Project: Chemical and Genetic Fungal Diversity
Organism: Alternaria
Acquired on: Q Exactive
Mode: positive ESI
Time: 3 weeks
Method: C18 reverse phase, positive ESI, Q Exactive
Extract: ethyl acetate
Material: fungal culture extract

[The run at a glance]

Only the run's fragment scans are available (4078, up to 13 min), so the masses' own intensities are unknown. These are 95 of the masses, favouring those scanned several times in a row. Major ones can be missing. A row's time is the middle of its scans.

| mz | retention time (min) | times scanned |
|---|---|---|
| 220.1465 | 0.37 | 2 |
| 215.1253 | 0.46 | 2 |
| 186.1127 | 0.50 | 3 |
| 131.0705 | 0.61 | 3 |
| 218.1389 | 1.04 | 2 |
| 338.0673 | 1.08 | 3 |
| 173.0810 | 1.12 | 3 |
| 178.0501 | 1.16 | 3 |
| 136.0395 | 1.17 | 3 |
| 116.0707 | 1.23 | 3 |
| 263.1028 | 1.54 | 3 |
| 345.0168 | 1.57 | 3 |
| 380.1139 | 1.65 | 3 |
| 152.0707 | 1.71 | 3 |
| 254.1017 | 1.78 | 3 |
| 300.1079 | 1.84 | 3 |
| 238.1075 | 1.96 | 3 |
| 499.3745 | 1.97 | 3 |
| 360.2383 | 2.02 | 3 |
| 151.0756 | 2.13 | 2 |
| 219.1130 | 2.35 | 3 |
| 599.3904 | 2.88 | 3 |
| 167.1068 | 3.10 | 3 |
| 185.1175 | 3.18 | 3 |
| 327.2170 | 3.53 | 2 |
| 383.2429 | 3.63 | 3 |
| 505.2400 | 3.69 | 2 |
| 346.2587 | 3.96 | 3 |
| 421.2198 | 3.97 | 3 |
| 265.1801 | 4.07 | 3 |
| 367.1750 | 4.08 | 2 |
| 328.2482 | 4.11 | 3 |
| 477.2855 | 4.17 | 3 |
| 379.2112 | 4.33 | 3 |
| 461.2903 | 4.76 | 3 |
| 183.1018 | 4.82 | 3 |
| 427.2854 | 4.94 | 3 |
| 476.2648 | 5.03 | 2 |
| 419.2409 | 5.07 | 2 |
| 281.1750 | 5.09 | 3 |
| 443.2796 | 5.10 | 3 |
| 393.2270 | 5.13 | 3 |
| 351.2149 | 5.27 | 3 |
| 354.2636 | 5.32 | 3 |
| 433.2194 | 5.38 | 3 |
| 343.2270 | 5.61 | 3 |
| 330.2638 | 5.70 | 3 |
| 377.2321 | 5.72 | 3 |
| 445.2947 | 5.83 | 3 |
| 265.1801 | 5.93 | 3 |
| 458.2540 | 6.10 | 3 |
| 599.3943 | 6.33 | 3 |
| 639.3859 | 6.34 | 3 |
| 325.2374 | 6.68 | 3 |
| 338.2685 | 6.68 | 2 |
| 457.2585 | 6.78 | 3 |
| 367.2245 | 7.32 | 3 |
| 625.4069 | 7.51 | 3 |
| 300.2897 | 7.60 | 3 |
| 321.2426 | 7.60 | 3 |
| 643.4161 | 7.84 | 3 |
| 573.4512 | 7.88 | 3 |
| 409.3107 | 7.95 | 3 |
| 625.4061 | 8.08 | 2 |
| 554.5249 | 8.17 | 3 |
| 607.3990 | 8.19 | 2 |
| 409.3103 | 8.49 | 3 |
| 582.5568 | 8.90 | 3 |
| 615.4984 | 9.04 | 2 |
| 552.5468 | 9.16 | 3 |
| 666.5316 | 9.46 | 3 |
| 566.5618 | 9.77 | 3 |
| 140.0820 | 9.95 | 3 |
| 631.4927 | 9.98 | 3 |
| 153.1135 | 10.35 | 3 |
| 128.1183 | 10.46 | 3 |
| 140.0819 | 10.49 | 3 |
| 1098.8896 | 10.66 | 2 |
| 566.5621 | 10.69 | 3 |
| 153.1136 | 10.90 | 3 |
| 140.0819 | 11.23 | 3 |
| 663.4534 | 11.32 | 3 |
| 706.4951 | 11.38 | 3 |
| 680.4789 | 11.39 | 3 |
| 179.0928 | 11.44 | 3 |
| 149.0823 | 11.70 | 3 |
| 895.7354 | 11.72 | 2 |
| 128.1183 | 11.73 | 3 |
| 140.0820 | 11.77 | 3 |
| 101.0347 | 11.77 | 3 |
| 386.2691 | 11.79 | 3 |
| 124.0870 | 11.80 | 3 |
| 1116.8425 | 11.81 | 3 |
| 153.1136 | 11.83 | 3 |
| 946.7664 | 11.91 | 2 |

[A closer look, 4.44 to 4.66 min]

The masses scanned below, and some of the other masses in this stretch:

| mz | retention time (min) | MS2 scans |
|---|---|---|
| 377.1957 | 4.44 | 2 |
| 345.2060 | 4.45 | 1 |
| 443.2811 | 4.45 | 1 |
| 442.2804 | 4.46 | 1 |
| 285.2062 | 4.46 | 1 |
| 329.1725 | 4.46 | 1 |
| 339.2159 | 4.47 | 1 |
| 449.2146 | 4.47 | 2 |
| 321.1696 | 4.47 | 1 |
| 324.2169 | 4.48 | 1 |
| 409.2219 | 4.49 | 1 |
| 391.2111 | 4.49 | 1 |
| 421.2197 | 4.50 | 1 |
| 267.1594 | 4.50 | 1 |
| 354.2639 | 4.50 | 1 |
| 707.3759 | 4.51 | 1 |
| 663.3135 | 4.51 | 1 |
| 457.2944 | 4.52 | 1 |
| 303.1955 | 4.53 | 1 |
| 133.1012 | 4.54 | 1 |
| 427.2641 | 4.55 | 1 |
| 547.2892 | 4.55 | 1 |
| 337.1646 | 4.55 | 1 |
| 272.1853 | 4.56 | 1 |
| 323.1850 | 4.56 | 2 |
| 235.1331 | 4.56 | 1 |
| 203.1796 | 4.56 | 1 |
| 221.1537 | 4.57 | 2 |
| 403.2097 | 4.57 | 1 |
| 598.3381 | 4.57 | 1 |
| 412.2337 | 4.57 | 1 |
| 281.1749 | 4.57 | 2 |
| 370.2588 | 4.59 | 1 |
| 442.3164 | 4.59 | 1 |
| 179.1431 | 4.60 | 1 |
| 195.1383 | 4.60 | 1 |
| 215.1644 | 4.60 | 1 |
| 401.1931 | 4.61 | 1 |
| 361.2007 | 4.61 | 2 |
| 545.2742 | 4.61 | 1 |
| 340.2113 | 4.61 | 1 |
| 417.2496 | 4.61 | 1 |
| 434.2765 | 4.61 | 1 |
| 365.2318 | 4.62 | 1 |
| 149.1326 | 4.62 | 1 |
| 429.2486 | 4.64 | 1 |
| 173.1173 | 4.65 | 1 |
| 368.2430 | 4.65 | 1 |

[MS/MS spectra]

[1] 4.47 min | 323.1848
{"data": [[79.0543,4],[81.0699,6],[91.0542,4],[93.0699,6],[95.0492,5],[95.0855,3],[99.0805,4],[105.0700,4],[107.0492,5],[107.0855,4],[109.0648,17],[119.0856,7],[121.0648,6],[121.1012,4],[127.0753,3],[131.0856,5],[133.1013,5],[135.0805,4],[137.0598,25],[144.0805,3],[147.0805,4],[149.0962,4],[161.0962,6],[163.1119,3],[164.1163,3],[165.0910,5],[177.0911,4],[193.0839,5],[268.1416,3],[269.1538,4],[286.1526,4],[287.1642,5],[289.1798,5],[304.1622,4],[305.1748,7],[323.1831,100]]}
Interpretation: Precursor loses H2O to 305.1748, 2 H2O to 287.1642, 3 H2O to 269.1538. Ranked ion formulas (unconfirmed): C18H27O5+ 0.86. If C18H27O5+: fragment formulas: 305.1748 C18H25O4+, 287.1642 C18H23O3+, 269.1538 C18H21O2+, 177.0911 C11H13O2+, 165.0910 C10H13O2+, 163.1119 C11H15O+, 161.0962 C11H13O+, 149.0962 C10H13O+, 147.0805 C10H11O+, 137.0598 C8H9O2+, 135.0805 C9H11O+, 131.0856 C10H11+, 127.0753 C7H11O2+, 121.0648 C8H9O+, 119.0856 C9H11+, 109.0648 C7H9O+, 107.0855 C8H11+, 107.0492 C7H7O+, 105.0700 C8H9+, 99.0805 C6H11O+, 95.0855 C7H11+, 95.0492 C6H7O+, 93.0699 C7H9+, 91.0542 C7H7+, 81.0699 C6H9+, 79.0543 C6H7+.

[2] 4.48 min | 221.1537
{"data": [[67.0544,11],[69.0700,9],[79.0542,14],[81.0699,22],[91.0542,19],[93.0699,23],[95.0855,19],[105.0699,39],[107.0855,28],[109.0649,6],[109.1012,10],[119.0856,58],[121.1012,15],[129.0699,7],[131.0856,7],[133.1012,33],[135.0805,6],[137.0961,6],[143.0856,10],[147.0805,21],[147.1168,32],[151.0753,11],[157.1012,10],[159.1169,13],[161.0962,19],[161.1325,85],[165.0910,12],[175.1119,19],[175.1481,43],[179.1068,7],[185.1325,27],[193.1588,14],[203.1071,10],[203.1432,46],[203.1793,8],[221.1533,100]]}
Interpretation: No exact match. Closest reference: 8a-methyl-3,5-dimethylidene-dodecahydronaphtho[2,3-b]furan-2-one, C=C1C(=O)OC2CC3(C)CCCC(=C)C3CC12 ([M+H]+ 233.1536), shifted by -12.0000 (-C). Formula C14H20O2, [M+H]+. Treat the relationship as a lead only.
Peak formulas, by exact mass: 221.1533: precursor; 203.1432: C14H19O+ (loss of H2O); 193.1588: C13H21O+ (loss of CO); 185.1325: C14H17+ (loss of 2 H2O); 179.1068: C11H15O2+ (loss of C3H6); 175.1481: C13H19+ (loss of CH2O2); 165.0910: C10H13O2+ (loss of C4H8); 161.1325: C12H17+ (loss of C2H4O2); 161.0962: C11H13O+ (loss of C3H8O); 159.1169: C12H15+ (loss of C2H6O2); 157.1012: C12H13+; 151.0753: C9H11O2+ (loss of C5H10); 147.1168: C11H15+ (loss of C3H6O2); 147.0805: C10H11O+ (loss of C4H10O); 143.0856: C11H11+; 131.0856: C10H11+ (loss of C4H10O2); 119.0856: C9H11+ (loss of C5H10O2); 109.1012: C8H13+ (loss of C6H8O2); 109.0649: C7H9O+ (loss of C7H12O); 107.0855: C8H11+ (loss of C6H10O2); 105.0699: C8H9+ (loss of C6H12O2); 95.0855: C7H11+ (loss of C7H10O2); 93.0699: C7H9+ (loss of C7H12O2); 91.0542: C7H7+ (loss of C7H14O2); 81.0699: C6H9+ (loss of C8H12O2); 79.0542: C6H7+ (loss of C8H14O2); 69.0700: C5H9+ (loss of C9H12O2); 67.0544: C5H7+ (loss of C9H14O2)

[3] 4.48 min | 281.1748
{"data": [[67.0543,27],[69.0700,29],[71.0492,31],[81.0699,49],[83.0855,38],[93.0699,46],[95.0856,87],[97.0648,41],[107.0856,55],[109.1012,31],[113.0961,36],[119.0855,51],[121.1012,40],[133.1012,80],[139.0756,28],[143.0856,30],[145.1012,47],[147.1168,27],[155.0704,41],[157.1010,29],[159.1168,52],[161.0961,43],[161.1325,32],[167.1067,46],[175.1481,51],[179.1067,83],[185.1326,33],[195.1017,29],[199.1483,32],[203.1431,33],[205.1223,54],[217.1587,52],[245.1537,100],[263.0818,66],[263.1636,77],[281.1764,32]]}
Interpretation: Ion C16H25O4+, likely [M+H]+ of C16H24O4; structure open. Confidence 0.80.
Peak formulas, by exact mass: 281.1764: precursor; 263.1636: C16H23O3+ (loss of H2O); 245.1537: C16H21O2+ (loss of 2 H2O); 217.1587: C15H21O+ (loss of CH2O2 + H2O); 205.1223: C13H17O2+ (loss of C3H8O2); 203.1431: C14H19O+ (loss of C2H6O3); 199.1483: C15H19+; 195.1017: C11H15O3+ (loss of C5H10O); 185.1326: C14H17+; 179.1067: C11H15O2+ (loss of C5H10O2); 175.1481: C13H19+ (loss of C3H6O4); 167.1067: C10H15O2+ (loss of C6H10O2); 161.1325: C12H17+ (loss of C4H8O4); 161.0961: C11H13O+ (loss of C5H12O3); 159.1168: C12H15+ (loss of C4H10O4); 155.0704: C8H11O3+ (loss of C8H14O); 147.1168: C11H15+ (loss of C5H10O4); 145.1012: C11H13+ (loss of C5H12O4); 143.0856: C11H11+; 139.0756: C8H11O2+ (loss of C8H14O2); 119.0855: C9H11+ (loss of C7H14O4); 113.0961: C7H13O+ (loss of C9H12O3); 109.1012: C8H13+ (loss of C8H12O4); 107.0856: C8H11+ (loss of C8H14O4); 97.0648: C6H9O+ (loss of C10H16O3); 95.0856: C7H11+ (loss of C9H14O4); 93.0699: C7H9+ (loss of C9H16O4); 83.0855: C6H11+ (loss of C10H14O4); 81.0699: C6H9+; 71.0492: C4H7O+; 69.0700: C5H9+; 67.0543: C5H7+

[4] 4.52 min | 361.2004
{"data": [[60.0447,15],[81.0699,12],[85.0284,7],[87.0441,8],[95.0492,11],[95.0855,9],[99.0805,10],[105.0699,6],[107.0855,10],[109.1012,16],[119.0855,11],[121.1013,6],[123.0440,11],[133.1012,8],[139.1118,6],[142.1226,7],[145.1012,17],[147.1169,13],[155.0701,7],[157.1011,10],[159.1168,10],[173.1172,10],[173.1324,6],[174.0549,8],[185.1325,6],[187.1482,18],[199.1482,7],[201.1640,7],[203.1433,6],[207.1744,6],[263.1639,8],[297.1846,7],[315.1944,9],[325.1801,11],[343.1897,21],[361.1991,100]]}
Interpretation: Composition C21H29O5+; not identified further. Confidence 1.00.
Peak formulas, by exact mass: 361.1991: precursor; 343.1897: C21H27O4+ (loss of H2O); 325.1801: C21H25O3+ (loss of 2 H2O); 297.1846: C20H25O2+ (loss of CH2O2 + H2O); 263.1639: C16H23O3+ (loss of C5H6O2); 207.1744: C14H23O+ (loss of C7H6O4); 203.1433: C14H19O+ (loss of C7H10O4); 201.1640: C15H21+ (loss of C6H8O5); 199.1482: C15H19+ (loss of C6H10O5); 187.1482: C14H19+ (loss of C7H10O5); 185.1325: C14H17+ (loss of C7H12O5); 173.1324: C13H17+ (loss of C8H12O5); 173.1172: C9H17O3+ (loss of C12H12O2); 159.1168: C12H15+; 157.1011: C12H13+; 155.0701: C8H11O3+; 147.1169: C11H15+; 145.1012: C11H13+; 139.1118: C9H15O+; 123.0440: C7H7O2+; 119.0855: C9H11+; 109.1012: C8H13+; 107.0855: C8H11+; 105.0699: C8H9+; 99.0805: C6H11O+; 95.0855: C7H11+; 95.0492: C6H7O+; 87.0441: C4H7O2+; 85.0284: C4H5O2+; 81.0699: C6H9+

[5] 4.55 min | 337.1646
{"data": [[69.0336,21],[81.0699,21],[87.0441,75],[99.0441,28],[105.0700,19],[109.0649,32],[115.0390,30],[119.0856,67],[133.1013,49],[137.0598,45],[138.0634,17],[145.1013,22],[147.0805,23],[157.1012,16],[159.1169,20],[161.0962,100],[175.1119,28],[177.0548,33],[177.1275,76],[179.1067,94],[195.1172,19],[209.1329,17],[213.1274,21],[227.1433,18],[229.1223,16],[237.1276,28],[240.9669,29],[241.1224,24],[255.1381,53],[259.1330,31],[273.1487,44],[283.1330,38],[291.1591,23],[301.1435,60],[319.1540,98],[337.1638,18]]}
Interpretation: Ion C18H25O6+, likely [M+H]+ of C18H24O6; structure open. Confidence 0.75.
Ranked candidates for C18H24O6 [M+H]+: Dihydrotetrodecamycin, CC1OC(=O)C2=C1OC1C(O)C3(O)CCCCC3C(C)(C2=O)C1C, p=0.05; CC(CCC(=O)O)C1=CCC2(C)OC3=C(CC12)C(=O)C(O)CC3O (in silico), p=0.03; something else, p=0.92
Peak formulas, by exact mass: 337.1638: precursor; 319.1540: C18H23O5+ (loss of H2O); 301.1435: C18H21O4+ (loss of 2 H2O); 291.1591: C17H23O4+ (loss of CH2O2); 283.1330: C18H19O3+ (loss of 3 H2O); 273.1487: C17H21O3+ (loss of CH2O2 + H2O); 259.1330: C16H19O3+ (loss of C2H6O3); 255.1381: C17H19O2+; 241.1224: C16H17O2+; 237.1276: C17H17O+; 229.1223: C15H17O2+ (loss of C3H8O4); 227.1433: C16H19O+ (loss of C2H6O5); 213.1274: C15H17O+ (loss of C3H8O5); 209.1329: C16H17+; 195.1172: C15H15+; 179.1067: C11H15O2+ (loss of C7H10O4); 177.1275: C12H17O+ (loss of C6H8O5); 177.0548: C10H9O3+ (loss of C8H16O3); 175.1119: C12H15O+ (loss of C6H10O5); 161.0962: C11H13O+ (loss of C7H12O5); 159.1169: C12H15+ (loss of C6H10O6); 157.1012: C12H13+ (loss of C6H12O6); 147.0805: C10H11O+ (loss of C8H14O5); 145.1013: C11H13+ (loss of C7H12O6); 137.0598: C8H9O2+; 119.0856: C9H11+; 115.0390: C5H7O3+; 109.0649: C7H9O+; 105.0700: C8H9+; 99.0441: C5H7O2+; 87.0441: C4H7O2+; 81.0699: C6H9+; 69.0336: C4H5O+

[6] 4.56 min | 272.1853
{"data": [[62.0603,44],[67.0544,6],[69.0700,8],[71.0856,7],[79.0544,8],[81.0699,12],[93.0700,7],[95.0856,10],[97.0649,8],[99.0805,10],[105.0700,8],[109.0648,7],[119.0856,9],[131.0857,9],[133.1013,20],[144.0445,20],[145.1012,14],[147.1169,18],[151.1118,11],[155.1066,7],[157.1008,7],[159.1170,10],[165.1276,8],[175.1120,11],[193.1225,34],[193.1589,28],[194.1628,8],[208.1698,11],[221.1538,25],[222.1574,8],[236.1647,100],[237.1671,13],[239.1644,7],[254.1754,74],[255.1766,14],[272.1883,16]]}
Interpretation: Composition C14H26NO4+; not identified further. Confidence 1.00.
Peak formulas, by exact mass: 272.1883: precursor; 254.1754: C14H24NO3+ (loss of H2O); 236.1647: C14H22NO2+ (loss of 2 H2O); 208.1698: C13H22NO+ (loss of CH2O2 + H2O); 193.1589: C13H21O+ (loss of CH5NO3); 193.1225: C12H17O2+; 175.1120: C12H15O+; 165.1276: C11H17O+ (loss of C3H9NO3); 159.1170: C12H15+; 157.1008: C12H13+; 155.1066: C9H15O2+ (loss of C5H11NO2); 151.1118: C10H15O+ (loss of C4H11NO3); 147.1169: C11H15+; 145.1012: C11H13+; 131.0857: C10H11+; 119.0856: C9H11+; 109.0648: C7H9O+ (loss of C7H17NO3); 105.0700: C8H9+; 99.0805: C6H11O+ (loss of C8H15NO3); 97.0649: C6H9O+ (loss of C8H17NO3); 95.0856: C7H11+ (loss of C7H15NO4); 93.0700: C7H9+ (loss of C7H17NO4); 81.0699: C6H9+ (loss of C8H17NO4); 79.0544: C6H7+ (loss of C8H19NO4); 71.0856: C5H11+; 69.0700: C5H9+; 67.0544: C5H7+; 62.0603: C2H8NO+

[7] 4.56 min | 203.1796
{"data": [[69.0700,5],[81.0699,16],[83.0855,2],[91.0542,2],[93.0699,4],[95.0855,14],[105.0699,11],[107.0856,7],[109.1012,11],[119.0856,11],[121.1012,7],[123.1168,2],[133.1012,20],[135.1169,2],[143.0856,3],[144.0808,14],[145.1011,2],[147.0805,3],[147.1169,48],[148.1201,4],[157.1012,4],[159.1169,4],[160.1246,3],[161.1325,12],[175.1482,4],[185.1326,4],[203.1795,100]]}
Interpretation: Composition C15H23+; not identified further. Confidence 1.00.
Peak formulas, by exact mass: 203.1795: precursor; 175.1482: C13H19+ (loss of C2H4); 161.1325: C12H17+ (loss of C3H6); 159.1169: C12H15+ (loss of C3H8); 147.1169: C11H15+ (loss of C4H8); 145.1011: C11H13+ (loss of C4H10); 135.1169: C10H15+ (loss of C5H8); 123.1168: C9H15+ (loss of C6H8); 119.0856: C9H11+ (loss of C6H12); 109.1012: C8H13+ (loss of C7H10); 107.0856: C8H11+ (loss of C7H12); 105.0699: C8H9+ (loss of C7H14); 95.0855: C7H11+ (loss of C8H12); 93.0699: C7H9+ (loss of C8H14); 91.0542: C7H7+ (loss of C8H16); 83.0855: C6H11+ (loss of C9H12); 81.0699: C6H9+ (loss of C9H14); 69.0700: C5H9+ (loss of C10H14)

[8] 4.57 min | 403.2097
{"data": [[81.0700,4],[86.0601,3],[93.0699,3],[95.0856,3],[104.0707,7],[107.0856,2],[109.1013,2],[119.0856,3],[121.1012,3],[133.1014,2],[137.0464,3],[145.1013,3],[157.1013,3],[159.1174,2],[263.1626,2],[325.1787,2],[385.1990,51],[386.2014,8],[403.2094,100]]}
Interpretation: Ion C21H32NaO6+, likely [M+Na]+ of C21H32O6; structure open. Confidence 0.94.
Peak formulas, by exact mass: 403.2094: precursor; 385.1990: C21H30NaO5+ (loss of H2O); 325.1787: C19H26NaO3+ (loss of C2H6O3); 263.1626: C14H24NaO3+ (loss of C7H8O3); 159.1174: C12H15+; 157.1013: C12H13+; 145.1013: C11H13+; 119.0856: C9H11+; 109.1013: C8H13+; 107.0856: C8H11+; 95.0856: C7H11+; 93.0699: C7H9+; 81.0700: C6H9+

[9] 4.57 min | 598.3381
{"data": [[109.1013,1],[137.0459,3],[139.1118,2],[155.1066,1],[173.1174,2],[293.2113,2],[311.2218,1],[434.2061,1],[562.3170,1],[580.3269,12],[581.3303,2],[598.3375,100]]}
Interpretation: Precursor loses H2O to 580.3269, 2 H2O to 562.3170. Low-mass fragments fit 173.1174 C9H17O3+, 155.1066 C9H15O2+, 139.1118 C9H15O+, 137.0459 C5H5N4O+, 109.1013 C8H13+. Ranked ion formulas (unconfirmed): C35H44N5O4+ 0.10.

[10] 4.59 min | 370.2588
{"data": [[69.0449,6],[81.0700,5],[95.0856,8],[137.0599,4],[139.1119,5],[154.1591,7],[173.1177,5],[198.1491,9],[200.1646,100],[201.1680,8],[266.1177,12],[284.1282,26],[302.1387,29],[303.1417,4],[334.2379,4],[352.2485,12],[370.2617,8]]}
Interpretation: Composition C20H36NO5+; not identified further. Confidence 0.97.
Peak formulas, by exact mass: 370.2617: precursor; 352.2485: C20H34NO4+ (loss of H2O); 334.2379: C20H32NO3+ (loss of 2 H2O); 200.1646: C11H22NO2+ (loss of C9H14O3); 198.1491: C11H20NO2+ (loss of C9H16O3); 173.1177: C9H17O3+ (loss of C11H19NO2); 154.1591: C10H20N+; 139.1119: C9H15O+; 137.0599: C8H9O2+; 95.0856: C7H11+; 81.0700: C6H9+

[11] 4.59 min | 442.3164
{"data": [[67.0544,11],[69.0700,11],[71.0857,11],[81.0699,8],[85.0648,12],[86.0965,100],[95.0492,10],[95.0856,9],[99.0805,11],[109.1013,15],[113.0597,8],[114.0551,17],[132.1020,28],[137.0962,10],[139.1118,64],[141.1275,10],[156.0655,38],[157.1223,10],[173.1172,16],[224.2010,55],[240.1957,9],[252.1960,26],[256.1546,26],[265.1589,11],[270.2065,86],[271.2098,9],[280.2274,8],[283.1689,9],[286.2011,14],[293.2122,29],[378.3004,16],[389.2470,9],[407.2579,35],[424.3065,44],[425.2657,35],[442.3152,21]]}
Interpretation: Ion C24H44NO6+, likely [M+H]+ of C24H43NO6; structure open. Confidence 0.88.
Peak formulas, by exact mass: 442.3152: precursor; 424.3065: C24H42NO5+ (loss of H2O); 378.3004: C23H40NO3+ (loss of CH2O2 + H2O); 293.2122: C18H29O3+ (loss of C6H15NO3); 286.2011: C15H28NO4+ (loss of C9H16O2); 280.2274: C17H30NO2+ (loss of C7H14O4); 270.2065: C15H28NO3+ (loss of C9H16O3); 256.1546: C13H22NO4+ (loss of C11H22O2); 252.1960: C15H26NO2+ (loss of C9H18O4); 240.1957: C14H26NO2+; 224.2010: C14H26NO+; 173.1172: C9H17O3+; 157.1223: C9H17O2+; 156.0655: C7H10NO3+; 141.1275: C9H17O+; 139.1118: C9H15O+; 137.0962: C9H13O+; 132.1020: C6H14NO2+; 114.0551: C5H8NO2+; 113.0597: C6H9O2+; 109.1013: C8H13+; 99.0805: C6H11O+; 95.0856: C7H11+; 95.0492: C6H7O+; 86.0965: C5H12N+; 85.0648: C5H9O+; 81.0699: C6H9+; 71.0857: C5H11+; 69.0700: C5H9+; 67.0544: C5H7+

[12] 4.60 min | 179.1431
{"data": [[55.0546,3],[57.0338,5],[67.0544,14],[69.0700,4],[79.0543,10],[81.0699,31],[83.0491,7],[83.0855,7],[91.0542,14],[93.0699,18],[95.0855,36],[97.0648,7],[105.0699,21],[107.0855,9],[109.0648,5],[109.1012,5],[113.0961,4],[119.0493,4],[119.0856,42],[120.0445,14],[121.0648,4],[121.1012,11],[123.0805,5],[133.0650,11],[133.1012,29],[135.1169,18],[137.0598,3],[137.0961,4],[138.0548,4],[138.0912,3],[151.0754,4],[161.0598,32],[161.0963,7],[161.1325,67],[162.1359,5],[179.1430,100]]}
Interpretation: Composition C12H19O+; not identified further. Confidence 1.00.
Peak formulas, by exact mass: 179.1430: precursor; 161.1325: C12H17+ (loss of H2O); 137.0961: C9H13O+ (loss of C3H6); 135.1169: C10H15+ (loss of C2H4O); 123.0805: C8H11O+ (loss of C4H8); 121.0648: C8H9O+ (loss of C4H10); 119.0856: C9H11+ (loss of C3H8O); 113.0961: C7H13O+ (loss of C5H6); 109.1012: C8H13+ (loss of C4H6O); 109.0648: C7H9O+ (loss of C5H10); 107.0855: C8H11+ (loss of C4H8O); 105.0699: C8H9+ (loss of C4H10O); 97.0648: C6H9O+ (loss of C6H10); 95.0855: C7H11+ (loss of C5H8O); 93.0699: C7H9+ (loss of C5H10O); 91.0542: C7H7+ (loss of C5H12O); 83.0855: C6H11+ (loss of C6H8O); 83.0491: C5H7O+ (loss of C7H12); 81.0699: C6H9+ (loss of C6H10O); 79.0543: C6H7+ (loss of C6H12O); 69.0700: C5H9+ (loss of C7H10O); 67.0544: C5H7+ (loss of C7H12O); 57.0338: C3H5O+ (loss of C9H14); 55.0546: C4H7+ (loss of C8H12O)

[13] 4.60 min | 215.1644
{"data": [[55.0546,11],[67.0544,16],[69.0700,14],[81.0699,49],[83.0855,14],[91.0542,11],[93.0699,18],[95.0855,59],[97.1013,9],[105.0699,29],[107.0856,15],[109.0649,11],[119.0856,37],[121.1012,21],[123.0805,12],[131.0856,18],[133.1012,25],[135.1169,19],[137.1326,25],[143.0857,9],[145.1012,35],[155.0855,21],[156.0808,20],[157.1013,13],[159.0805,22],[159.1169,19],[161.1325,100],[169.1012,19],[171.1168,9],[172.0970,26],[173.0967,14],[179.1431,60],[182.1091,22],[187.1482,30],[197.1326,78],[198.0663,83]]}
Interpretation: Ion formula probably C12H23O3+. Confidence 0.83.
Peak formulas, by exact mass: 179.1431: C12H19O+ (loss of 2 H2O); 161.1325: C12H17+ (loss of 3 H2O); 145.1012: C11H13+; 137.1326: C10H17+ (loss of C2H6O3); 135.1169: C10H15+; 131.0856: C10H11+; 119.0856: C9H11+; 109.0649: C7H9O+; 107.0856: C8H11+; 105.0699: C8H9+; 97.1013: C7H13+ (loss of C5H10O3); 95.0855: C7H11+ (loss of C5H12O3); 93.0699: C7H9+; 91.0542: C7H7+; 83.0855: C6H11+ (loss of C6H12O3); 81.0699: C6H9+ (loss of C6H14O3); 69.0700: C5H9+ (loss of C7H14O3); 67.0544: C5H7+ (loss of C7H16O3); 55.0546: C4H7+ (loss of C8H16O3)

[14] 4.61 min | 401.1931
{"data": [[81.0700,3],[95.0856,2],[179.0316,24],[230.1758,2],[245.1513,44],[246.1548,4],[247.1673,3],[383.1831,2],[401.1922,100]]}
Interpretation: Ion C21H30NaO6+, likely [M+Na]+ of C21H30O6; structure open. Confidence 0.91.
Peak formulas, by exact mass: 401.1922: precursor; 383.1831: C21H28NaO5+ (loss of H2O); 247.1673: C14H24NaO2+ (loss of C7H6O4); 245.1513: C14H22NaO2+ (loss of C7H8O4); 179.0316: C7H8NaO4+; 95.0856: C7H11+; 81.0700: C6H9+

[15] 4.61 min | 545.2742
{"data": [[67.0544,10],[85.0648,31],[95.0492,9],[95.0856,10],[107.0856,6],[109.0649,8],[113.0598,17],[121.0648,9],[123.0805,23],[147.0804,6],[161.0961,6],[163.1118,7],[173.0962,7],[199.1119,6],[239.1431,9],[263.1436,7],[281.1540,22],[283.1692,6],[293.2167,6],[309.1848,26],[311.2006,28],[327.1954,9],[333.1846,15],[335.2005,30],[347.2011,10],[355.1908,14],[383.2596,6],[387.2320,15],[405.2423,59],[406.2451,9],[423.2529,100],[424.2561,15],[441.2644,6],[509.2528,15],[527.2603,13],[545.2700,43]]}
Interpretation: Composition C30H41O9+; not identified further. Confidence 0.95.
Peak formulas, by exact mass: 545.2700: precursor; 509.2528: C30H37O7+ (loss of 2 H2O); 441.2644: C27H37O5+ (loss of C3H4O4); 423.2529: C27H35O4+ (loss of C3H6O5); 405.2423: C27H33O3+ (loss of C3H8O6); 387.2320: C27H31O2+; 383.2596: C25H35O3+ (loss of C5H6O6); 355.1908: C22H27O4+ (loss of C8H14O5); 347.2011: C24H27O2+ (loss of C6H14O7); 335.2005: C23H27O2+; 333.1846: C23H25O2+; 327.1954: C21H27O3+; 311.2006: C21H27O2+; 309.1848: C21H25O2+; 283.1692: C19H23O2+; 281.1540: C19H21O2+; 263.1436: C19H19O+; 239.1431: C17H19O+; 199.1119: C14H15O+; 173.0962: C12H13O+; 163.1118: C11H15O+; 161.0961: C11H13O+; 147.0804: C10H11O+; 123.0805: C8H11O+; 121.0648: C8H9O+; 113.0598: C6H9O2+; 109.0649: C7H9O+; 107.0856: C8H11+; 95.0856: C7H11+; 95.0492: C6H7O+; 85.0648: C5H9O+; 67.0544: C5H7+

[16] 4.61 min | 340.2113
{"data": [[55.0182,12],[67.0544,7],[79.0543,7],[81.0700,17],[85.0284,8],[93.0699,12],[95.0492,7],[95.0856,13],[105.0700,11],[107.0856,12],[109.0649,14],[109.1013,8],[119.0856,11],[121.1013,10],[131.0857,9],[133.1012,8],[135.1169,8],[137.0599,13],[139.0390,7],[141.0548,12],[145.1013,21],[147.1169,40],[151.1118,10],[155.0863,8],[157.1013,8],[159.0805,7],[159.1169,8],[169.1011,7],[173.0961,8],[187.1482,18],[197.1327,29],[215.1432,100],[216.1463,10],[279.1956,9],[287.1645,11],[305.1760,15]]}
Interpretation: Ion C18H30NO5+, likely [M+NH4]+ of C18H26O5; structure open. Confidence 0.86.
Peak formulas, by exact mass: 305.1760: C18H25O4+ (loss of H2O + NH3); 287.1645: C18H23O3+ (loss of 2 H2O + NH3); 279.1956: C17H27O3+ (loss of CH3NO2); 215.1432: C15H19O+; 197.1327: C15H17+; 187.1482: C14H19+ (loss of C4H11NO5); 173.0961: C12H13O+; 169.1011: C13H13+; 159.1169: C12H15+ (loss of C6H15NO5); 159.0805: C11H11O+; 157.1013: C12H13+; 155.0863: C12H11+; 151.1118: C10H15O+ (loss of C8H15NO4); 147.1169: C11H15+ (loss of C7H15NO5); 145.1013: C11H13+ (loss of C7H17NO5); 141.0548: C7H9O3+ (loss of C11H21NO2); 139.0390: C7H7O3+; 137.0599: C8H9O2+; 135.1169: C10H15+; 131.0857: C10H11+; 119.0856: C9H11+; 109.1013: C8H13+; 109.0649: C7H9O+; 107.0856: C8H11+; 105.0700: C8H9+; 95.0856: C7H11+; 95.0492: C6H7O+; 93.0699: C7H9+; 85.0284: C4H5O2+; 81.0700: C6H9+; 79.0543: C6H7+; 67.0544: C5H7+; 55.0182: C3H3O+

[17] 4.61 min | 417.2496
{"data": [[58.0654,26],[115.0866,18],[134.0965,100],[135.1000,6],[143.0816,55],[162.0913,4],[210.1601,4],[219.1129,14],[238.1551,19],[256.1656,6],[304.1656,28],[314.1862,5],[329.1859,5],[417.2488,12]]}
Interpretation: Ion C22H33N4O4+, likely [M+H]+ of C22H32N4O4; structure open. Confidence 1.00. Likely class: Carboxylic acids and derivatives.
Ranked candidates for C22H32N4O4 [M+H]+: CC(C)CC1N=C(O)C(C)N(C)C(=O)CN=C(O)C(Cc2ccccc2)N(C)C1=O, p=0.14; CC(C)CC1NC(=O)C(Cc2ccccc2)N(C)C(=O)CNC(=O)C(C)N(C)C1=O (in silico), p=0.03; something else, p=0.83
Peak formulas, by exact mass: 417.2488: precursor; 329.1859: C19H25N2O3+ (loss of C3H8N2O); 314.1862: C18H24N3O2+ (loss of C4H9NO2); 304.1656: C16H22N3O3+ (loss of C6H11NO); 256.1656: C12H22N3O3+ (loss of C10H11NO); 238.1551: C12H20N3O2+ (loss of C10H13NO2); 219.1129: C12H15N2O2+ (loss of C10H18N2O2); 210.1601: C11H20N3O+; 162.0913: C10H12NO+; 143.0816: C6H11N2O2+; 134.0965: C9H12N+; 115.0866: C5H11N2O+; 58.0654: C3H8N+

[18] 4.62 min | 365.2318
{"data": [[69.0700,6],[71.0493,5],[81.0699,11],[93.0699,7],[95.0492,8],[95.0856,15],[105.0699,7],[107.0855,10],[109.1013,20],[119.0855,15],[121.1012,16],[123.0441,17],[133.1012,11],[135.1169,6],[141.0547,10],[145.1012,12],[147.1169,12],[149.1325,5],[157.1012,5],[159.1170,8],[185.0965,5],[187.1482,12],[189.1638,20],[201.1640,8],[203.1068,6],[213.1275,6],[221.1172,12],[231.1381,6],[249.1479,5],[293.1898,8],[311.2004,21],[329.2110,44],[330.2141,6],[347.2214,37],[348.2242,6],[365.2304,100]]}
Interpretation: Composition C21H33O5+; not identified further. Confidence 1.00.
Peak formulas, by exact mass: 365.2304: precursor; 347.2214: C21H31O4+ (loss of H2O); 329.2110: C21H29O3+ (loss of 2 H2O); 311.2004: C21H27O2+ (loss of 3 H2O); 293.1898: C21H25O+; 249.1479: C15H21O3+ (loss of C6H12O2); 231.1381: C15H19O2+ (loss of C6H14O3); 221.1172: C13H17O3+ (loss of C8H16O2); 203.1068: C13H15O2+ (loss of C8H18O3); 201.1640: C15H21+ (loss of C6H12O5); 189.1638: C14H21+ (loss of C7H12O5); 187.1482: C14H19+ (loss of C7H14O5); 185.0965: C13H13O+; 159.1170: C12H15+; 157.1012: C12H13+; 149.1325: C11H17+; 147.1169: C11H15+; 145.1012: C11H13+; 141.0547: C7H9O3+; 135.1169: C10H15+; 123.0441: C7H7O2+; 119.0855: C9H11+; 109.1013: C8H13+; 107.0855: C8H11+; 105.0699: C8H9+; 95.0856: C7H11+; 95.0492: C6H7O+; 93.0699: C7H9+; 81.0699: C6H9+; 71.0493: C4H7O+; 69.0700: C5H9+

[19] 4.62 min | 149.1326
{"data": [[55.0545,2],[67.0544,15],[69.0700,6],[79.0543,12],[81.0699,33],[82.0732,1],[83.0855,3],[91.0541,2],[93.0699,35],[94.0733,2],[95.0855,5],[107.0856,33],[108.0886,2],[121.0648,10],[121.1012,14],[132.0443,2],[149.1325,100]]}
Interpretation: Composition C11H17+; not identified further. Confidence 1.00.
Peak formulas, by exact mass: 149.1325: precursor; 107.0856: C8H11+ (loss of C3H6); 95.0855: C7H11+ (loss of C4H6); 93.0699: C7H9+ (loss of C4H8); 91.0541: C7H7+ (loss of C4H10); 83.0855: C6H11+ (loss of C5H6); 81.0699: C6H9+ (loss of C5H8); 79.0543: C6H7+ (loss of C5H10); 69.0700: C5H9+ (loss of C6H8); 67.0544: C5H7+ (loss of C6H10); 55.0545: C4H7+ (loss of C7H10)

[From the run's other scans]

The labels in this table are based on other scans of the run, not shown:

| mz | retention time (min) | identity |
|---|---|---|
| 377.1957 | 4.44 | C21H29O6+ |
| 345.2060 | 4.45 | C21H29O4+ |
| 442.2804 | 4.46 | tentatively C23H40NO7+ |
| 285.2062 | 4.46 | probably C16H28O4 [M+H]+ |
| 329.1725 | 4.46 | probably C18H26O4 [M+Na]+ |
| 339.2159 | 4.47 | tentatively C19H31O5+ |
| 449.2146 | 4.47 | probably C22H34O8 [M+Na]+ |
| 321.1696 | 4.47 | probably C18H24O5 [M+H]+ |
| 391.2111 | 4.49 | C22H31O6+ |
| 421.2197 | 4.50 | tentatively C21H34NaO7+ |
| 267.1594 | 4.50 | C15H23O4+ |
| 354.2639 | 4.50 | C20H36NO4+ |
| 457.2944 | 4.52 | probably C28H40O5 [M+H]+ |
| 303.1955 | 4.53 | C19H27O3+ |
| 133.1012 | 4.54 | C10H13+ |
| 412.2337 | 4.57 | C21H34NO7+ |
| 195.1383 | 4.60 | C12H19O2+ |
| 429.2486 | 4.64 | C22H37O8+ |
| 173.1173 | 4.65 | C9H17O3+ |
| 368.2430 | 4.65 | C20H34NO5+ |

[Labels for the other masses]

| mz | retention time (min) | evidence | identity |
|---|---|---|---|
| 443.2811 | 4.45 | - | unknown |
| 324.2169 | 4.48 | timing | probably [M+NH4]+ of the molecule that gives 329.1725 (C18H26O4) |
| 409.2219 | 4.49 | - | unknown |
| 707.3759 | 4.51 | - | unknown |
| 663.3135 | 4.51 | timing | probably [2M+Na]+ of the molecule that gives 321.1696 (C18H24O5) |
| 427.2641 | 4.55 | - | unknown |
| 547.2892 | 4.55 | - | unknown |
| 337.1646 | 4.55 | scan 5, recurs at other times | probably C18H24O6 [M+H]+ (perhaps background, or a peak's tail) |
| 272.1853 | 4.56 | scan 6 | C14H26NO4+ |
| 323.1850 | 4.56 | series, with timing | probably [M+H]+ of the molecule that gives 340.2113 (C18H26O5) |
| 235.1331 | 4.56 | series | likely an ethoxylated polymer, one of a series with steps of C2H4O |
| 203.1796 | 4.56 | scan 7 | C15H23+ |
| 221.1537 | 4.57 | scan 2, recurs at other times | probably C14H20O2 [M+H]+ (perhaps background, or a peak's tail) |
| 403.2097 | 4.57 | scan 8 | probably C21H32O6 [M+Na]+ |
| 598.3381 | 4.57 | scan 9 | unknown |
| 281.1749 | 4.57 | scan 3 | probably C16H24O4 [M+H]+ |
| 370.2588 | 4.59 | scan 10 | C20H36NO5+ |
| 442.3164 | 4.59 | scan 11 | probably C24H43NO6 [M+H]+ |
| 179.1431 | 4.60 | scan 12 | C12H19O+ |
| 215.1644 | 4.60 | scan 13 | tentatively C12H23O3+ |
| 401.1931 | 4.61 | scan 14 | probably C21H30O6 [M+Na]+ |
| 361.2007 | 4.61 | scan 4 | C21H29O5+ |
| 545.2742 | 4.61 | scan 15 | C30H41O9+ |
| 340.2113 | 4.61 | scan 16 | probably C18H26O5 [M+NH4]+ |
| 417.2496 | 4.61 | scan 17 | probably C22H32N4O4 [M+H]+ |
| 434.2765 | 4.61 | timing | probably [M+NH4]+ of the molecule that gives 417.2496 (C22H32N4O4) |
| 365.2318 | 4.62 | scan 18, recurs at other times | C21H33O5+ (perhaps background, or a peak's tail) |
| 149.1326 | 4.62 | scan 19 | C11H17+ |

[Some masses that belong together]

- At 4.46 min, 2 masses probably come from one molecule, C18H26O4: 329.1725 [M+Na]+ and 324.2169 [M+NH4]+.
- At 4.47 min, 2 masses probably come from one molecule, C18H24O5: 321.1696 [M+H]+ and 663.3135 [2M+Na]+.
- At 4.61 min, 2 masses probably come from one molecule, C18H26O5: 340.2113 [M+NH4]+ and 323.1850 [M+H]+.
- At 4.61 min, 2 masses probably come from one molecule, C22H32N4O4: 417.2496 [M+H]+ and 434.2765 [M+NH4]+.